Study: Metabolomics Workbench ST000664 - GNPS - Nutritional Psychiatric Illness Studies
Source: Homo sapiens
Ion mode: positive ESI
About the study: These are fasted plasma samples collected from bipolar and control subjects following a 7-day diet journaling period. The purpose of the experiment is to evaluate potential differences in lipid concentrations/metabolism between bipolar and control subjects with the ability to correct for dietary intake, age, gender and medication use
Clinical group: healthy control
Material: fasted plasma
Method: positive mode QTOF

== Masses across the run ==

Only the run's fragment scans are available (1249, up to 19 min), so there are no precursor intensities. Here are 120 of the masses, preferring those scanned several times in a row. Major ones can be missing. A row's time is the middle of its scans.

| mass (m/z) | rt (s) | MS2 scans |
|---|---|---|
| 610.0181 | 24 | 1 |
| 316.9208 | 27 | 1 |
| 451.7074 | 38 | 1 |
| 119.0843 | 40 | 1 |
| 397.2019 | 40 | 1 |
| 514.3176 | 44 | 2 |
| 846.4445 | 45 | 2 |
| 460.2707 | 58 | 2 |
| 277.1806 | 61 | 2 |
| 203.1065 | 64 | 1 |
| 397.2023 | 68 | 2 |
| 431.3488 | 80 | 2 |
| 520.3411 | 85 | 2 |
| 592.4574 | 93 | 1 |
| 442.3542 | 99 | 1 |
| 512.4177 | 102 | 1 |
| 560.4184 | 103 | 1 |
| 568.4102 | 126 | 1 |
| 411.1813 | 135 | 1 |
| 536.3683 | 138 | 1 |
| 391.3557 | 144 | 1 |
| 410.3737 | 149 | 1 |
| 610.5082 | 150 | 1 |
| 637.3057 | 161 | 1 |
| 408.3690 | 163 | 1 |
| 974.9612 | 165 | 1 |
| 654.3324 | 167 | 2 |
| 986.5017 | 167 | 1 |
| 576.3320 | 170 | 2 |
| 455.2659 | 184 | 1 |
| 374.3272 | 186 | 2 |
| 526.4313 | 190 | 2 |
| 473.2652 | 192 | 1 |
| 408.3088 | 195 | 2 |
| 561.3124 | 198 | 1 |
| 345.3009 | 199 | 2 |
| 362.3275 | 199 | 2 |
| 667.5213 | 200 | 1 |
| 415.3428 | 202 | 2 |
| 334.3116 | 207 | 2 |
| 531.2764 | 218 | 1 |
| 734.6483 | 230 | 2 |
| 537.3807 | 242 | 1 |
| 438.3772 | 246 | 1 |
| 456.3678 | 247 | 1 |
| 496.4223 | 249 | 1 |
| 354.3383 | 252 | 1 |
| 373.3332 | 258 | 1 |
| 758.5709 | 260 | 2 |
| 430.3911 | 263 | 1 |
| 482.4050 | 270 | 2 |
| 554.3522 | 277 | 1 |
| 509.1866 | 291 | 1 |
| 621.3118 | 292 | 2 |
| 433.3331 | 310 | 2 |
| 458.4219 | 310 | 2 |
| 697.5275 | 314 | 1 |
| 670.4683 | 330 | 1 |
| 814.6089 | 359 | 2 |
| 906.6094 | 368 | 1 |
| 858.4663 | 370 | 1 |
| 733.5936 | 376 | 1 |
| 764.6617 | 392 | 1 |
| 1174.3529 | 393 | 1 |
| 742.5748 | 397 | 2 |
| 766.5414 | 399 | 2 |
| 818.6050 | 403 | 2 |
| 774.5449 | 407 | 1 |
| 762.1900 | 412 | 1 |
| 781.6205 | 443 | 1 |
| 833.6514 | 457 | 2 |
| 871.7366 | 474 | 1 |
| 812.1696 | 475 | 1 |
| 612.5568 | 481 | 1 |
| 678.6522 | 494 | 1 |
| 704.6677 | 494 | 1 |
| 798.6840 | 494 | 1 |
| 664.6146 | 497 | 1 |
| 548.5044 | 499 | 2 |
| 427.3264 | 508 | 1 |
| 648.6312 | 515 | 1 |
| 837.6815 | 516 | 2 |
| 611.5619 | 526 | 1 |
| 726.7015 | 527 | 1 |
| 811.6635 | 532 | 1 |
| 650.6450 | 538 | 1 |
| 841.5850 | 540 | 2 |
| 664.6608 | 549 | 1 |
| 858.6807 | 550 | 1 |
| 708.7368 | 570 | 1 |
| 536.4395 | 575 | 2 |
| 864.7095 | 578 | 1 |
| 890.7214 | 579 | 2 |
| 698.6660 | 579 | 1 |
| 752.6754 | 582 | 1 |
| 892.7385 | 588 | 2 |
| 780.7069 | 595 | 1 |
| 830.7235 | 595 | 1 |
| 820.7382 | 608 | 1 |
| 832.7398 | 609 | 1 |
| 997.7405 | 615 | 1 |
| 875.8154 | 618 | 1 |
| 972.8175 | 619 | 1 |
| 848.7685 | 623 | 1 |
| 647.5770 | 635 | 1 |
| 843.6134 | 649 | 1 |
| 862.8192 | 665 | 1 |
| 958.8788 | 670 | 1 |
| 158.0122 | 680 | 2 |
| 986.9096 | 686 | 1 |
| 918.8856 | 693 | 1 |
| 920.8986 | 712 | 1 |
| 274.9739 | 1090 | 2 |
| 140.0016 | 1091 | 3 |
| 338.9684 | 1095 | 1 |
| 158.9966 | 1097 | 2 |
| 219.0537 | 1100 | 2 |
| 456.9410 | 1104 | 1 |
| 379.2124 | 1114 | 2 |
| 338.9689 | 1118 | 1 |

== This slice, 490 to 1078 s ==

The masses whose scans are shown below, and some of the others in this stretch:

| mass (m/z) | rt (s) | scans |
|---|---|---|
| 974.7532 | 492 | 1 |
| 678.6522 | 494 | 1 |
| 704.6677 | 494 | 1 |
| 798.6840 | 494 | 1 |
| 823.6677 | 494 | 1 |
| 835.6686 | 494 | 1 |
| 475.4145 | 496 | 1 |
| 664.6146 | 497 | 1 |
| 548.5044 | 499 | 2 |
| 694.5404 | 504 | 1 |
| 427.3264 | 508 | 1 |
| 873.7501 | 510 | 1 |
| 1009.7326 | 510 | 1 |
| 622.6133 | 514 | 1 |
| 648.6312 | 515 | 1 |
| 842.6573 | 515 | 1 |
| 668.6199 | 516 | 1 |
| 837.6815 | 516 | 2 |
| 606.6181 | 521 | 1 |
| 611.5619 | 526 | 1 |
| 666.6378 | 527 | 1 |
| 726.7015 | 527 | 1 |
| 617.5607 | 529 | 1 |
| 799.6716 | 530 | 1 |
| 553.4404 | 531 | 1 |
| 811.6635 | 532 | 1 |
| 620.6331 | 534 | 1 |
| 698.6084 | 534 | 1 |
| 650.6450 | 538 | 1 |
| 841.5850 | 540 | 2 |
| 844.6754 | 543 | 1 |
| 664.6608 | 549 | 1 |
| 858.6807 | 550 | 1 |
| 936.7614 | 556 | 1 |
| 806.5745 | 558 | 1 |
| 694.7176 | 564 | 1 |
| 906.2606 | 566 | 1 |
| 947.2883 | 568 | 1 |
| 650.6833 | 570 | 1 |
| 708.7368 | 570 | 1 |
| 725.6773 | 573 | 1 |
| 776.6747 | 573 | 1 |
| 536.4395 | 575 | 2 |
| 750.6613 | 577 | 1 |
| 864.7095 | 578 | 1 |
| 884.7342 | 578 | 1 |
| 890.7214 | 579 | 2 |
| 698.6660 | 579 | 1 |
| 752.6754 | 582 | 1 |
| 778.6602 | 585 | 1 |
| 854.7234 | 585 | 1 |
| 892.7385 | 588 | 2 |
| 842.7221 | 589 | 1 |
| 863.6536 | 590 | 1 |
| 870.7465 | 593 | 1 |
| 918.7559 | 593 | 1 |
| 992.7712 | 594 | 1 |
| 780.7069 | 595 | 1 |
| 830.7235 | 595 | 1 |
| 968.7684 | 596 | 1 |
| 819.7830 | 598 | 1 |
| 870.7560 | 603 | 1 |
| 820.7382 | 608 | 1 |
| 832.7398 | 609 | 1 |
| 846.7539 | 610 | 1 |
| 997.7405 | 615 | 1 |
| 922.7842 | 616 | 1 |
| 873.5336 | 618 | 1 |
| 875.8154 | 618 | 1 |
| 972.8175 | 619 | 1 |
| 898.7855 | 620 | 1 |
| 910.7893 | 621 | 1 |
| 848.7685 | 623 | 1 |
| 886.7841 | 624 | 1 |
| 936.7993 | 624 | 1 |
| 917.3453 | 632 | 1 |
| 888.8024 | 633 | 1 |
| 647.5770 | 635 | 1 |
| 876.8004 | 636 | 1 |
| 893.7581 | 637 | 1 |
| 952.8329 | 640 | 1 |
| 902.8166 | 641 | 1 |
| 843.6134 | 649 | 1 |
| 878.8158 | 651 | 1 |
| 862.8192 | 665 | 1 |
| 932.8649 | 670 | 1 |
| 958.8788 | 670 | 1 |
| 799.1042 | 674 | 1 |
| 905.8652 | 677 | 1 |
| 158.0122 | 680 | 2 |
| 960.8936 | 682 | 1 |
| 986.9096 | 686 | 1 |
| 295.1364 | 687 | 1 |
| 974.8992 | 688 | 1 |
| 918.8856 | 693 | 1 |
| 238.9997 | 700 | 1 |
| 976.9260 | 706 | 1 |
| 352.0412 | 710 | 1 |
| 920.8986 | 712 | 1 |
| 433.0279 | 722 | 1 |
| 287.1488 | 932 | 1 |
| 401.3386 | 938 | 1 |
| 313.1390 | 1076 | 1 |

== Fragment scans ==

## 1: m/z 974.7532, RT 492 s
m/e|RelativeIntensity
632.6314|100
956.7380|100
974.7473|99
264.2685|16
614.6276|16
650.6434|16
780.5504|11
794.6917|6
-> Ion C54H104NO13+, likely [M+H]+ of C54H103NO13; structure open. Estimated probability 1.00.
Peak assignments: m/z 974.7473 C54H104NO13+ (precursor); m/z 956.7380 C54H102NO12+ (loss of H2O); m/z 794.6917 C48H92NO7+; m/z 780.5504 C40H78NO13+; m/z 650.6434 C42H84NO3+; m/z 632.6314 C42H82NO2+; m/z 614.6276 C42H80NO+; m/z 264.2685 C18H34N+

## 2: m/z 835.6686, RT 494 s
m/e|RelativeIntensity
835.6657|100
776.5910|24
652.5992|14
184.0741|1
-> Lipid SM 42:2;O2 (C47H93N2O6P, [M+Na]+); chains and positions are not fixed. Estimated probability 0.95.
Peak assignments: m/z 835.6657 C47H93N2NaO6P+ (precursor); m/z 776.5910 C44H84NNaO6P+ (loss of C3H9N)

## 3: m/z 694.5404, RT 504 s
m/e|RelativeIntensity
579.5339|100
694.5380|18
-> Ranked ion formulas (unconfirmed): C44H72NO5+ 0.22.

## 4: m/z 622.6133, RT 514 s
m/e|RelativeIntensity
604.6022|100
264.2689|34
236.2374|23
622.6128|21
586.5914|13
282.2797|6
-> [M+H]+ of Cer 40:1;O2, C40H79NO3 (rule-based lipid annotation). Sum composition; the individual chains are not resolved.
Peak assignments: m/z 622.6128 C40H80NO3+ (precursor); m/z 604.6022 C40H78NO2+ (loss of H2O); m/z 586.5914 C40H76NO+ (loss of 2 H2O); m/z 282.2797 C18H36NO+; m/z 264.2689 C18H34N+; m/z 236.2374 C16H30N+

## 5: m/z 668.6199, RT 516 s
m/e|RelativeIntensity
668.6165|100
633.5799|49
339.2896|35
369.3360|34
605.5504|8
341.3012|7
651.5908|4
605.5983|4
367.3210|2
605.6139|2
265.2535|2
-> Lipid: DG 18:1_20:0 (C41H78O5, [M+NH4]+).
Peak assignments: m/z 668.6165 C41H82NO5+ (precursor); m/z 651.5908 C41H79O5+ (loss of NH3); m/z 633.5799 C41H77O4+ (loss of H2O + NH3); m/z 605.5504 C39H73O4+; m/z 369.3360 C23H45O3+; m/z 367.3210 C23H43O3+; m/z 339.2896 C21H39O3+; m/z 265.2535 C18H33O+

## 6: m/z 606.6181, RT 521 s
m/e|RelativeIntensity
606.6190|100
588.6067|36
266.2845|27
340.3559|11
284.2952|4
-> Composition C40H80NO2+; not identified further. Estimated probability 1.00.
Peak assignments: m/z 606.6190 C40H80NO2+ (precursor); m/z 588.6067 C40H78NO+ (loss of H2O); m/z 340.3559 C22H46NO+; m/z 284.2952 C18H38NO+; m/z 266.2845 C18H36N+

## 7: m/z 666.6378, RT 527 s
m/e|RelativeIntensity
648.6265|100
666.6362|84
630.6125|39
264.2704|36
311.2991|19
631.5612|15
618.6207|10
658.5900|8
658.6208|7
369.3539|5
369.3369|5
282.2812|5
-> Lipid Cer 42:1;O3 (C42H83NO4, [M+H]+); chains and positions are not fixed. Estimated probability 0.96.
Peak assignments: m/z 666.6362 C42H84NO4+ (precursor); m/z 648.6265 C42H82NO3+ (loss of H2O); m/z 618.6207 C41H80NO2+ (loss of CH4O2); m/z 369.3369 C23H45O3+; m/z 282.2812 C18H36NO+; m/z 264.2704 C18H34N+

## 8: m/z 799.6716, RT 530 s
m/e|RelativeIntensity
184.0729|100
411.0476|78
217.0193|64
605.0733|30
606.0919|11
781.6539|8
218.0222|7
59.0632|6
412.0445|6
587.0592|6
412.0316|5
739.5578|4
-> Fragments are those of a sphingomyelin. Mass fits SM 41:2;O2, C46H91N2O6P, as [M+H]+.
Peak assignments: m/z 781.6539 C46H90N2O5P+ (loss of H2O); m/z 184.0729 C5H15NO4P+

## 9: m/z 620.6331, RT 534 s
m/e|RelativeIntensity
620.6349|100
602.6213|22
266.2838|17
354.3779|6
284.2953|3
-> Composition C41H82NO2+; not identified further. Estimated probability 1.00.
Peak assignments: m/z 620.6349 C41H82NO2+ (precursor); m/z 602.6213 C41H80NO+ (loss of H2O); m/z 284.2953 C18H38NO+; m/z 266.2838 C18H36N+

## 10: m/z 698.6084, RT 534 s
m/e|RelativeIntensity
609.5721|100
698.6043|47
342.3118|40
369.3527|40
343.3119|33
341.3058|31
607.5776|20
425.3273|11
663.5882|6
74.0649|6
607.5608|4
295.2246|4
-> Tentative composition C45H80NO4+. A better scan would help confirm this. Estimated probability 0.86.
Peak assignments: m/z 698.6043 C45H80NO4+ (precursor); m/z 607.5776 C43H75O+ (loss of C2H5NO3); m/z 425.3273 C28H43NO2+•; m/z 369.3527 C27H45+; m/z 341.3058 C21H41O3+

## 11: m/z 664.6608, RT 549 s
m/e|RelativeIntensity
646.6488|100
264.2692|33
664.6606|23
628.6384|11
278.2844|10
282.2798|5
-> [M+H]+ of Cer 18:1;O2/25:0, C43H85NO3 (rule-based lipid annotation). Double-bond positions are not determined.
Peak assignments: m/z 664.6606 C43H86NO3+ (precursor); m/z 646.6488 C43H84NO2+ (loss of H2O); m/z 628.6384 C43H82NO+ (loss of 2 H2O); m/z 282.2798 C18H36NO+; m/z 278.2844 C19H36N+; m/z 264.2692 C18H34N+

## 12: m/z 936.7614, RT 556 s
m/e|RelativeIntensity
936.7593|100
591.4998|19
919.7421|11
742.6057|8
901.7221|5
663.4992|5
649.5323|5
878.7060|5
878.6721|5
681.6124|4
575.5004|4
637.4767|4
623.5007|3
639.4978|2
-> Composition C57H103NNaO7+; not identified further. This ion alone may not settle the call. Estimated probability 0.91.
Peak assignments: m/z 936.7593 C57H103NNaO7+ (precursor); m/z 919.7421 C57H100NaO7+ (loss of NH3); m/z 742.6057 C45H83NaO6+•; m/z 681.6124 C44H82NaO3+; m/z 663.4992 C41H68NaO5+; m/z 649.5323 C39H71NO6+•; m/z 637.4767 C39H66NaO5+

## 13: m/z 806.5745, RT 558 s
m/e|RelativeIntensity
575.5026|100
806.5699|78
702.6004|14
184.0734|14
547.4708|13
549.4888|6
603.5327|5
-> A weak lead: PC 38:6, C46H80NO8P, [M+H]+. Estimated probability 0.63.
Peak assignments: m/z 806.5699 C46H81NO8P+ (precursor); m/z 603.5327 C39H71O4+; m/z 575.5026 C37H67O4+; m/z 549.4888 C35H65O4+; m/z 547.4708 C35H63O4+; m/z 184.0734 C5H15NO4P+

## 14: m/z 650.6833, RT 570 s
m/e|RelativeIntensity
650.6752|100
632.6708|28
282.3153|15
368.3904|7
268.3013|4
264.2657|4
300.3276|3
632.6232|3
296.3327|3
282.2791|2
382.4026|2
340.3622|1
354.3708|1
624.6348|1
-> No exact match. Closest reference: Cer 42:0;O2 ([M+H]+ 652.6602), shifted by -1.9793 (+CH2 -O). That gives C43H87NO2 ([M+H]+). Treat the relationship as a lead only.
Peak assignments: m/z 650.6752 C43H88NO2+ (precursor); m/z 632.6708 C43H86NO+ (loss of H2O); m/z 368.3904 C24H50NO+; m/z 354.3708 C23H48NO+; m/z 300.3276 C19H42NO+; m/z 296.3327 C20H42N+; m/z 282.3153 C19H40N+; m/z 282.2791 C18H36NO+; m/z 268.3013 C18H38N+

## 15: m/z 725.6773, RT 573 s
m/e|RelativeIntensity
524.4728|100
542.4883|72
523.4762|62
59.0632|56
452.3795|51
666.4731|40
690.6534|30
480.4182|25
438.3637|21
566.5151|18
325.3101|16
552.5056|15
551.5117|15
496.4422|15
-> Tentative composition C44H89N2O5+. This ion alone may not settle the call.

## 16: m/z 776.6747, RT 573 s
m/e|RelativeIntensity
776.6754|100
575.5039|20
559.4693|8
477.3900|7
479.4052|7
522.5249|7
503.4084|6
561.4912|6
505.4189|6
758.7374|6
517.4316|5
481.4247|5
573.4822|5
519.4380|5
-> Composition C48H90NO6+; not identified further. Estimated probability 0.96.
Peak assignments: m/z 776.6754 C48H90NO6+ (precursor); m/z 575.5039 C37H67O4+; m/z 561.4912 C36H65O4+; m/z 559.4693 C36H63O4+; m/z 522.5249 C34H68NO2+; m/z 519.4380 C33H59O4+; m/z 503.4084 C32H55O4+; m/z 481.4247 C30H57O4+

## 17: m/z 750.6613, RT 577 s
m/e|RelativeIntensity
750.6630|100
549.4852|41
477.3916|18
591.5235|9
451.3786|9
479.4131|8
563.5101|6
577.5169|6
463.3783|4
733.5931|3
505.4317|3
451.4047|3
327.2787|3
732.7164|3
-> Composition C46H88NO6+; not identified further. Estimated probability 0.97.
Peak assignments: m/z 750.6630 C46H88NO6+ (precursor); m/z 591.5235 C37H69NO4+•; m/z 577.5169 C37H69O4+; m/z 549.4852 C35H65O4+; m/z 479.4131 C30H55O4+; m/z 477.3916 C30H53O4+; m/z 463.3783 C29H51O4+; m/z 451.3786 C28H51O4+

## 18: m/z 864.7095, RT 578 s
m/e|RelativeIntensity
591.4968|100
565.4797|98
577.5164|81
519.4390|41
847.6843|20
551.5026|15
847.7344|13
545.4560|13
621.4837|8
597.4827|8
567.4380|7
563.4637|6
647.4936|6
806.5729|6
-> Tentative composition C55H94NO6+.
Peak assignments: m/z 847.6843 C55H91O6+ (loss of NH3); m/z 591.4968 C37H67O5+; m/z 577.5164 C37H69O4+; m/z 567.4380 C37H59O4+; m/z 565.4797 C35H65O5+; m/z 563.4637 C35H63O5+; m/z 551.5026 C35H67O4+; m/z 545.4560 C35H61O4+; m/z 519.4390 C33H59O4+

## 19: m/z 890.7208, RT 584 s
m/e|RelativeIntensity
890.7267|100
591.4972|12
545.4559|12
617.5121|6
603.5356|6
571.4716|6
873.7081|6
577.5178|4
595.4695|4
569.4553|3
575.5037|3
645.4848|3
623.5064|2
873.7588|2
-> triacylglycerol; TG 54:9; C57H92O6; [M+NH4]+. Only the total of carbons and double bonds is known.
Peak assignments: m/z 890.7267 C57H96NO6+ (precursor); m/z 645.4848 C43H65O4+; m/z 623.5064 C41H67O4+; m/z 617.5121 C39H69O5+; m/z 603.5356 C39H71O4+; m/z 595.4695 C39H63O4+; m/z 591.4972 C37H67O5+; m/z 577.5178 C37H69O4+; m/z 575.5037 C37H67O4+; m/z 571.4716 C37H63O4+; m/z 569.4553 C37H61O4+; m/z 545.4559 C35H61O4+

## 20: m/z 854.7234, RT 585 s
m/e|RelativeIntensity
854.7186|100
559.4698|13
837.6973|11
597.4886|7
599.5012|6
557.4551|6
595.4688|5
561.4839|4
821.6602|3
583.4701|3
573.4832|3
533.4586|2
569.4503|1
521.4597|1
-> Lipid: TG 51:6 (C54H92O6, [M+NH4]+). Sum composition; the individual chains are not resolved.
Peak assignments: m/z 854.7186 C54H96NO6+ (precursor); m/z 837.6973 C54H93O6+ (loss of NH3); m/z 599.5012 C39H67O4+; m/z 597.4886 C39H65O4+; m/z 595.4688 C39H63O4+; m/z 583.4701 C38H63O4+; m/z 559.4698 C36H63O4+; m/z 557.4551 C36H61O4+; m/z 533.4586 C34H61O4+

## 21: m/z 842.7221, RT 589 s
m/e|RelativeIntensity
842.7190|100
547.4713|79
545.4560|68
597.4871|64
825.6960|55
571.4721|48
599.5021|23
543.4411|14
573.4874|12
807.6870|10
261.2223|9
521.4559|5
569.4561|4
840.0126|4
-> [M+NH4]+ of TG 50:5, C53H92O6 (rule-based lipid annotation).
Peak assignments: m/z 842.7190 C53H96NO6+ (precursor); m/z 825.6960 C53H93O6+ (loss of NH3); m/z 807.6870 C53H91O5+ (loss of H2O + NH3); m/z 599.5021 C39H67O4+; m/z 597.4871 C39H65O4+; m/z 573.4874 C37H65O4+; m/z 571.4721 C37H63O4+; m/z 569.4561 C37H61O4+; m/z 547.4713 C35H63O4+; m/z 545.4560 C35H61O4+; m/z 543.4411 C35H59O4+; m/z 521.4559 C33H61O4+; m/z 261.2223 C18H29O+

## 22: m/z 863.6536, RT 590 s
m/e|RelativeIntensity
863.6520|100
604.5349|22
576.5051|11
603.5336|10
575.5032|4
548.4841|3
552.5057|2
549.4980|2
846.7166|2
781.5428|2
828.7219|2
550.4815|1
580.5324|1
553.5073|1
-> Elutes with scan 21, and together they fit one molecule, C53H92O6, as [M+NH4]+ there and [M+K]+ here. The ion is then C53H92KO6+.
Peak assignments: m/z 863.6520 C53H92KO6+ (precursor); m/z 604.5349 C41H73K+•; m/z 603.5336 C39H71O4+; m/z 576.5051 C39H69K+•; m/z 575.5032 C37H67O4+; m/z 549.4980 C34H70KO2+; m/z 548.4841 C35H64O4+•

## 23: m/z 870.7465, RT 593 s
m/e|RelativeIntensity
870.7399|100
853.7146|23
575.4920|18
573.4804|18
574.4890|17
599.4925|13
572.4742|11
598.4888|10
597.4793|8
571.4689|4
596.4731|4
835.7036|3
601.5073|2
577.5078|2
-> Composition C55H98NO6+; not identified further. The selected precursor is its M+2 isotope peak. Estimated probability 0.91.

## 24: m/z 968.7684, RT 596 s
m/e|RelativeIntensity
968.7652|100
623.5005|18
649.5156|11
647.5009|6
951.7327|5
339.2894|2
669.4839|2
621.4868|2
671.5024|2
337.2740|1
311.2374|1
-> Composition C63H102NO6+; not identified further. Estimated probability 1.00.
Peak assignments: m/z 968.7652 C63H102NO6+ (precursor); m/z 671.5024 C45H67O4+; m/z 669.4839 C45H65O4+; m/z 649.5156 C43H69O4+; m/z 647.5009 C43H67O4+; m/z 623.5005 C41H67O4+; m/z 621.4868 C41H65O4+; m/z 339.2894 C21H39O3+; m/z 337.2740 C21H37O3+; m/z 311.2374 C22H31O+

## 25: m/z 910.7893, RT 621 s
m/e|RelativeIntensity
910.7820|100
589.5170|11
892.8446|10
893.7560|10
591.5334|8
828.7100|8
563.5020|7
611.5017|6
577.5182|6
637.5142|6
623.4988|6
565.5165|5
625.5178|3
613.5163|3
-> Composition C58H104NO6+; not identified further. Estimated probability 0.99. Likely class: Glycerolipids.
Peak assignments: m/z 910.7820 C58H104NO6+ (precursor); m/z 893.7560 C58H101O6+ (loss of NH3); m/z 828.7100 C52H94NO6+ (loss of C6H10); m/z 625.5178 C41H69O4+; m/z 613.5163 C40H69O4+; m/z 611.5017 C40H67O4+; m/z 591.5334 C38H71O4+; m/z 589.5170 C38H69O4+; m/z 577.5182 C37H69O4+; m/z 565.5165 C36H69O4+; m/z 563.5020 C36H67O4+

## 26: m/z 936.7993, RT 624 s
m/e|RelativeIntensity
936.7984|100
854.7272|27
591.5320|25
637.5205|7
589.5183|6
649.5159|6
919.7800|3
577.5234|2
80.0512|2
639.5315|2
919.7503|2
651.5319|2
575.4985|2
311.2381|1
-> Composition C60H106NO6+; not identified further. Estimated probability 0.99. Likely class: Glycerolipids.
Peak assignments: m/z 936.7984 C60H106NO6+ (precursor); m/z 919.7800 C60H103O6+ (loss of NH3); m/z 854.7272 C54H96NO6+ (loss of C6H10); m/z 651.5319 C43H71O4+; m/z 649.5159 C43H69O4+; m/z 639.5315 C42H71O4+; m/z 637.5205 C42H69O4+; m/z 591.5320 C38H71O4+; m/z 589.5183 C38H69O4+; m/z 311.2381 C22H31O+

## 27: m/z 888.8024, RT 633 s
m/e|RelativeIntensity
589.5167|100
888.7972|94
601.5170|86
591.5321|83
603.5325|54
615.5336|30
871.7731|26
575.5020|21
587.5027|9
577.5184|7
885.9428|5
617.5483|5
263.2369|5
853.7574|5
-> [M+NH4]+ of TG 53:3, C56H102O6 (rule-based lipid annotation). Only the total of carbons and double bonds is known.
Peak assignments: m/z 888.7972 C56H106NO6+ (precursor); m/z 871.7731 C56H103O6+ (loss of NH3); m/z 617.5483 C40H73O4+; m/z 615.5336 C40H71O4+; m/z 603.5325 C39H71O4+; m/z 601.5170 C39H69O4+; m/z 591.5321 C38H71O4+; m/z 589.5167 C38H69O4+; m/z 587.5027 C38H67O4+; m/z 577.5184 C37H69O4+; m/z 575.5020 C37H67O4+; m/z 263.2369 C18H31O+

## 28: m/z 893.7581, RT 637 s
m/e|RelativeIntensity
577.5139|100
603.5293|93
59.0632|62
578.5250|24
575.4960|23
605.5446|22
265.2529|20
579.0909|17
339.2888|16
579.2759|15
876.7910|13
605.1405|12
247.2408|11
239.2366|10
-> Comes out with scan 27, and the two masses fit one molecule, C56H102O6, as [M+NH4]+ there and [M+Na]+ here. The ion is then C56H102NaO6+.
Peak assignments: m/z 605.5446 C37H74NaO4+; m/z 603.5293 C37H72NaO4+; m/z 577.5139 C35H70NaO4+; m/z 265.2529 C18H33O+; m/z 239.2366 C16H31O+

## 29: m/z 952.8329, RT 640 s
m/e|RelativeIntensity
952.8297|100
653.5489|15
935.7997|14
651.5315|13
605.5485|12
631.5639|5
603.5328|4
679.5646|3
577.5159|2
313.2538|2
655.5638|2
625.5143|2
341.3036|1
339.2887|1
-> Composition C61H110NO6+; not identified further. Estimated probability 1.00. Likely class: Glycerolipids.
Peak assignments: m/z 952.8297 C61H110NO6+ (precursor); m/z 679.5646 C45H75O4+; m/z 655.5638 C43H75O4+; m/z 653.5489 C43H73O4+; m/z 651.5315 C43H71O4+; m/z 631.5639 C41H75O4+; m/z 605.5485 C39H73O4+; m/z 603.5328 C39H71O4+; m/z 577.5159 C37H69O4+; m/z 341.3036 C21H41O3+; m/z 339.2887 C21H39O3+; m/z 313.2538 C22H33O+

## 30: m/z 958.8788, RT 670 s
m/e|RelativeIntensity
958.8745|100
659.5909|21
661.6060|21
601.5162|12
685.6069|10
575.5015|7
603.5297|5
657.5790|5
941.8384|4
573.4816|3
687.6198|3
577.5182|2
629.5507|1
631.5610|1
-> Composition C61H116NO6+; not identified further. Estimated probability 1.00.
Peak assignments: m/z 958.8745 C61H116NO6+ (precursor); m/z 687.6198 C44H81NO4+•; m/z 661.6060 C42H79NO4+•; m/z 657.5790 C43H77O4+; m/z 629.5507 C41H73O4+; m/z 601.5162 C39H69O4+; m/z 577.5182 C37H69O4+; m/z 575.5015 C37H67O4+

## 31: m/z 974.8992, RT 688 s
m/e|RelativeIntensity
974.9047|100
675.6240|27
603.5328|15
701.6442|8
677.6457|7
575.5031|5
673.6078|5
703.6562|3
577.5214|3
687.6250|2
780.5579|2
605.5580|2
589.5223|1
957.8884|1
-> Tentative composition C62H118NO6+. The selected precursor is its M+2 isotope peak. Estimated probability 0.77.

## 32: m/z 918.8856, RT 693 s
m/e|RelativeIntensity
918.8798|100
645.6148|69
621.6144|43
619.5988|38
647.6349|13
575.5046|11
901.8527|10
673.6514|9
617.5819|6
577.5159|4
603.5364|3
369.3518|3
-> Tentative composition C59H116NO5+.
Peak assignments: m/z 918.8798 C59H116NO5+ (precursor); m/z 901.8527 C59H113O5+ (loss of NH3); m/z 673.6514 C45H85O3+; m/z 647.6349 C43H83O3+; m/z 645.6148 C43H81O3+; m/z 621.6144 C41H81O3+; m/z 619.5988 C41H79O3+; m/z 577.5159 C37H69O4+; m/z 369.3518 C27H45+

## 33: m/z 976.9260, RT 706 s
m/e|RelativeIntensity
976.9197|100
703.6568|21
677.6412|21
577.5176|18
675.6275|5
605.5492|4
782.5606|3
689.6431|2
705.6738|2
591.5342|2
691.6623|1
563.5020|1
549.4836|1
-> Lipid: TG 59:1 (C62H118O6, [M+NH4]+).
Peak assignments: m/z 976.9197 C62H122NO6+ (precursor); m/z 705.6738 C46H89O4+; m/z 703.6568 C46H87O4+; m/z 691.6623 C45H87O4+; m/z 689.6431 C45H85O4+; m/z 677.6412 C44H85O4+; m/z 675.6275 C44H83O4+; m/z 605.5492 C39H73O4+; m/z 591.5342 C38H71O4+; m/z 577.5176 C37H69O4+; m/z 563.5020 C36H67O4+

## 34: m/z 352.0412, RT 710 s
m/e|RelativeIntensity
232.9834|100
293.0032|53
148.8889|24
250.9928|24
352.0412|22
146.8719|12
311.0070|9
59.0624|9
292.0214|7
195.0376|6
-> Ranked ion formulas (unconfirmed): C14H14N3O4S2+ 0.22.

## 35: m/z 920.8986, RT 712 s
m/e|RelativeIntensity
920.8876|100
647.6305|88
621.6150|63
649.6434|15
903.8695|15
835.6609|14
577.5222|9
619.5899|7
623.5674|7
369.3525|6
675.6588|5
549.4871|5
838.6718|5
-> Tentative composition C59H118NO5+.
Peak assignments: m/z 903.8695 C59H115O5+ (loss of NH3); m/z 647.6305 C43H83O3+; m/z 621.6150 C41H81O3+; m/z 369.3525 C27H45+

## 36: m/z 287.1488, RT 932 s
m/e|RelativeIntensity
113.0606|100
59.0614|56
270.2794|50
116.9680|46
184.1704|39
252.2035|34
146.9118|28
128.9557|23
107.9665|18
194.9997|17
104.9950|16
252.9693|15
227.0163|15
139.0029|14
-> Small ions: 113.0606 C6H9O2+, 59.0614 C2H7N2+.

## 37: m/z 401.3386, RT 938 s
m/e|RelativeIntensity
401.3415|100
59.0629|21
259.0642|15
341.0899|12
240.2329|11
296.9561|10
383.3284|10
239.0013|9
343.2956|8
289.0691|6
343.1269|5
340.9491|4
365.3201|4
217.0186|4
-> Precursor loses H2O to 383.3284, 2 H2O to 365.3201.

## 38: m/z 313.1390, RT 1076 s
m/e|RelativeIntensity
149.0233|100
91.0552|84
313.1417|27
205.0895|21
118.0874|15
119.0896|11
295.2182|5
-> Ranked ion formulas (unconfirmed): C14H21N2O6+ 0.50. The first would be C14H20N2O6 as [M+H]+. Under C14H21N2O6+: peaks explained: 149.0233 C8H5O3+, 118.0874 C5H12NO2+, 91.0552 C7H7+.

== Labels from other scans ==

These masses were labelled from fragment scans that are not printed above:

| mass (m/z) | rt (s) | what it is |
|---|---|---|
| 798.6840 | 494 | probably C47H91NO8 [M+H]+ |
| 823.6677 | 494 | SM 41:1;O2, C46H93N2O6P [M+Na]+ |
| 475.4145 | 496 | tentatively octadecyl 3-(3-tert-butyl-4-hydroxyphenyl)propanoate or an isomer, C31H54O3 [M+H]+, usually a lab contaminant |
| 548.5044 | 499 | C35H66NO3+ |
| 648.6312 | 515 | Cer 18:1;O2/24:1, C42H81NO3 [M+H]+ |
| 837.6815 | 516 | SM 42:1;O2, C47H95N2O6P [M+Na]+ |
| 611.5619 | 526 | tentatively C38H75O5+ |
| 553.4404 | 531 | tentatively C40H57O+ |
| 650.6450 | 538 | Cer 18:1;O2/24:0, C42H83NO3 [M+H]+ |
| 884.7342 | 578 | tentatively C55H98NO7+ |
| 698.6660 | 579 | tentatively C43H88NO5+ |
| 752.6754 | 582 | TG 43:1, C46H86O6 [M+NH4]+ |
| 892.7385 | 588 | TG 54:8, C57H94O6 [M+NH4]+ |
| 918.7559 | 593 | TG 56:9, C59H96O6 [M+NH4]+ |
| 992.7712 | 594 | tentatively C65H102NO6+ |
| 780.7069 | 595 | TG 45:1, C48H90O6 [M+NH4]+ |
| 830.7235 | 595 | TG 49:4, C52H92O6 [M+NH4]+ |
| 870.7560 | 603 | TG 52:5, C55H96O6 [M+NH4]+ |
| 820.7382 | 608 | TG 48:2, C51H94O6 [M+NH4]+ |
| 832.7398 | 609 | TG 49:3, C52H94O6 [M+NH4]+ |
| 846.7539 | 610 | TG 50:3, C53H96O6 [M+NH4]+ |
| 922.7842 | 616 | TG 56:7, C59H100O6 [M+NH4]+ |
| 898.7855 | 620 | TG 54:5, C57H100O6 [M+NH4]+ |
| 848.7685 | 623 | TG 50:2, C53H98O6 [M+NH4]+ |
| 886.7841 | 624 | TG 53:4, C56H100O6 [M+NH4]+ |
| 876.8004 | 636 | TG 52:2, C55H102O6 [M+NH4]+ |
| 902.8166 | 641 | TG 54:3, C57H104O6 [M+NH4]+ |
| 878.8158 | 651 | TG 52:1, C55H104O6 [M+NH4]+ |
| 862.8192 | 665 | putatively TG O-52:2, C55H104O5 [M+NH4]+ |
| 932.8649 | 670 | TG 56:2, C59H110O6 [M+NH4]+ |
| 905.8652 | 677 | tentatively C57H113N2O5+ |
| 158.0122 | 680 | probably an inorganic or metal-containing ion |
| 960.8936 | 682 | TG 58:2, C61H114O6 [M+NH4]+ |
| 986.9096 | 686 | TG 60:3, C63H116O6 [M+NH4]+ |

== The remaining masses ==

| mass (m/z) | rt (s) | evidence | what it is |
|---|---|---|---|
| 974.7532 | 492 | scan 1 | probably C54H103NO13 [M+H]+ |
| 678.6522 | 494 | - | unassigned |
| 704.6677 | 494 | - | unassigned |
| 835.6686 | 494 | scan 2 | SM 42:2;O2, C47H93N2O6P [M+Na]+ |
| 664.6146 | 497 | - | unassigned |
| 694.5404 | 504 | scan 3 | unassigned |
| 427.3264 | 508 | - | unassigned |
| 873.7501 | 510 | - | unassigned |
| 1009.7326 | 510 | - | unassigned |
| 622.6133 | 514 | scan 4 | Cer 40:1;O2, C40H79NO3 [M+H]+ |
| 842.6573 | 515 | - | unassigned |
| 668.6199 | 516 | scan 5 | DG 18:1_20:0, C41H78O5 [M+NH4]+ |
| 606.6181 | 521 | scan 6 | C40H80NO2+ |
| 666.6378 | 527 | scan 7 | Cer 42:1;O3, C42H83NO4 [M+H]+ |
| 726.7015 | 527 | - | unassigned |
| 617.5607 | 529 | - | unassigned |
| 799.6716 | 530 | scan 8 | SM 41:2;O2, C46H91N2O6P [M+H]+ |
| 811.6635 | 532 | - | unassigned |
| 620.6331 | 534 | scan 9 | C41H82NO2+ |
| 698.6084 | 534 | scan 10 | tentatively C45H80NO4+ |
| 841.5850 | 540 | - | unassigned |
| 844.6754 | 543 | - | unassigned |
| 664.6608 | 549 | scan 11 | Cer 18:1;O2/25:0, C43H85NO3 [M+H]+ |
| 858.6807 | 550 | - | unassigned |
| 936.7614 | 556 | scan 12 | probably C57H103NNaO7+ |
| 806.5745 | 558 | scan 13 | tentatively PC 38:6, C46H80NO8P [M+H]+ |
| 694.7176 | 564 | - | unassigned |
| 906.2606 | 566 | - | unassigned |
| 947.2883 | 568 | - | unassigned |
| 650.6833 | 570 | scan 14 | probably C43H87NO2 [M+H]+ |
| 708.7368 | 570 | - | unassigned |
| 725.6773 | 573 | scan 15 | tentatively C44H89N2O5+ |
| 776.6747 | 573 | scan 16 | C48H90NO6+ |
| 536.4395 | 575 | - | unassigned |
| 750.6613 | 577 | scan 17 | C46H88NO6+ |
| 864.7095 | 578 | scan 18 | tentatively C55H94NO6+ |
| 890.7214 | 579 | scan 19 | TG 54:9, C57H92O6 [M+NH4]+ |
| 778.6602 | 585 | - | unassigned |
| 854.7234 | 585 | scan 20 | TG 51:6, C54H92O6 [M+NH4]+ |
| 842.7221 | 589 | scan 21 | TG 50:5, C53H92O6 [M+NH4]+ |
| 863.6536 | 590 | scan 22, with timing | probably [M+K]+ of the molecule that gives 842.7221 (TG 50:5) |
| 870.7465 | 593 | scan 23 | perhaps an isotope peak of C55H98NO6+ |
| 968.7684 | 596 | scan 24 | C63H102NO6+ |
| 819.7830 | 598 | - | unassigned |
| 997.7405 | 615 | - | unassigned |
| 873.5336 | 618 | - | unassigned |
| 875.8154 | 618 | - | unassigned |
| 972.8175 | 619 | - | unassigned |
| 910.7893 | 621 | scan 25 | C58H104NO6+ |
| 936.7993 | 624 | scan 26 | C60H106NO6+ |
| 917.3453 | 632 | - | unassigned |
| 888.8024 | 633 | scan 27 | TG 53:3, C56H102O6 [M+NH4]+ |
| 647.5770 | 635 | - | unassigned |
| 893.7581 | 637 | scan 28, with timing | probably [M+Na]+ of the molecule that gives 888.8024 (TG 53:3) |
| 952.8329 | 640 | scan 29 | C61H110NO6+ |
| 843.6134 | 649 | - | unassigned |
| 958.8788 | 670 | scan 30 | C61H116NO6+ |
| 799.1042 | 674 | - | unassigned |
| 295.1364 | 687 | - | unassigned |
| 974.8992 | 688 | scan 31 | perhaps an isotope peak of C62H118NO6+ |
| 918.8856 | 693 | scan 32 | tentatively C59H116NO5+ |
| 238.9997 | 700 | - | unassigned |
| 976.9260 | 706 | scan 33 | TG 59:1, C62H118O6 [M+NH4]+ |
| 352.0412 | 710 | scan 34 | unassigned |
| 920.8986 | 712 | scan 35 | tentatively C59H118NO5+ |
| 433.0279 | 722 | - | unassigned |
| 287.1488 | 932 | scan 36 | unassigned |
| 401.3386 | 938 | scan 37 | unassigned |
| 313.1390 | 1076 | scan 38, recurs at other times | unassigned (perhaps background, or a peak's tail) |

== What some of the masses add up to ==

- At 589 s, 2 masses probably come from one molecule, TG 50:5 (C53H92O6): 842.7221 [M+NH4]+ and 863.6536 [M+K]+.
- At 633 s, 2 masses probably come from one molecule, TG 53:3 (C56H102O6): 888.8024 [M+NH4]+ and 893.7581 [M+Na]+.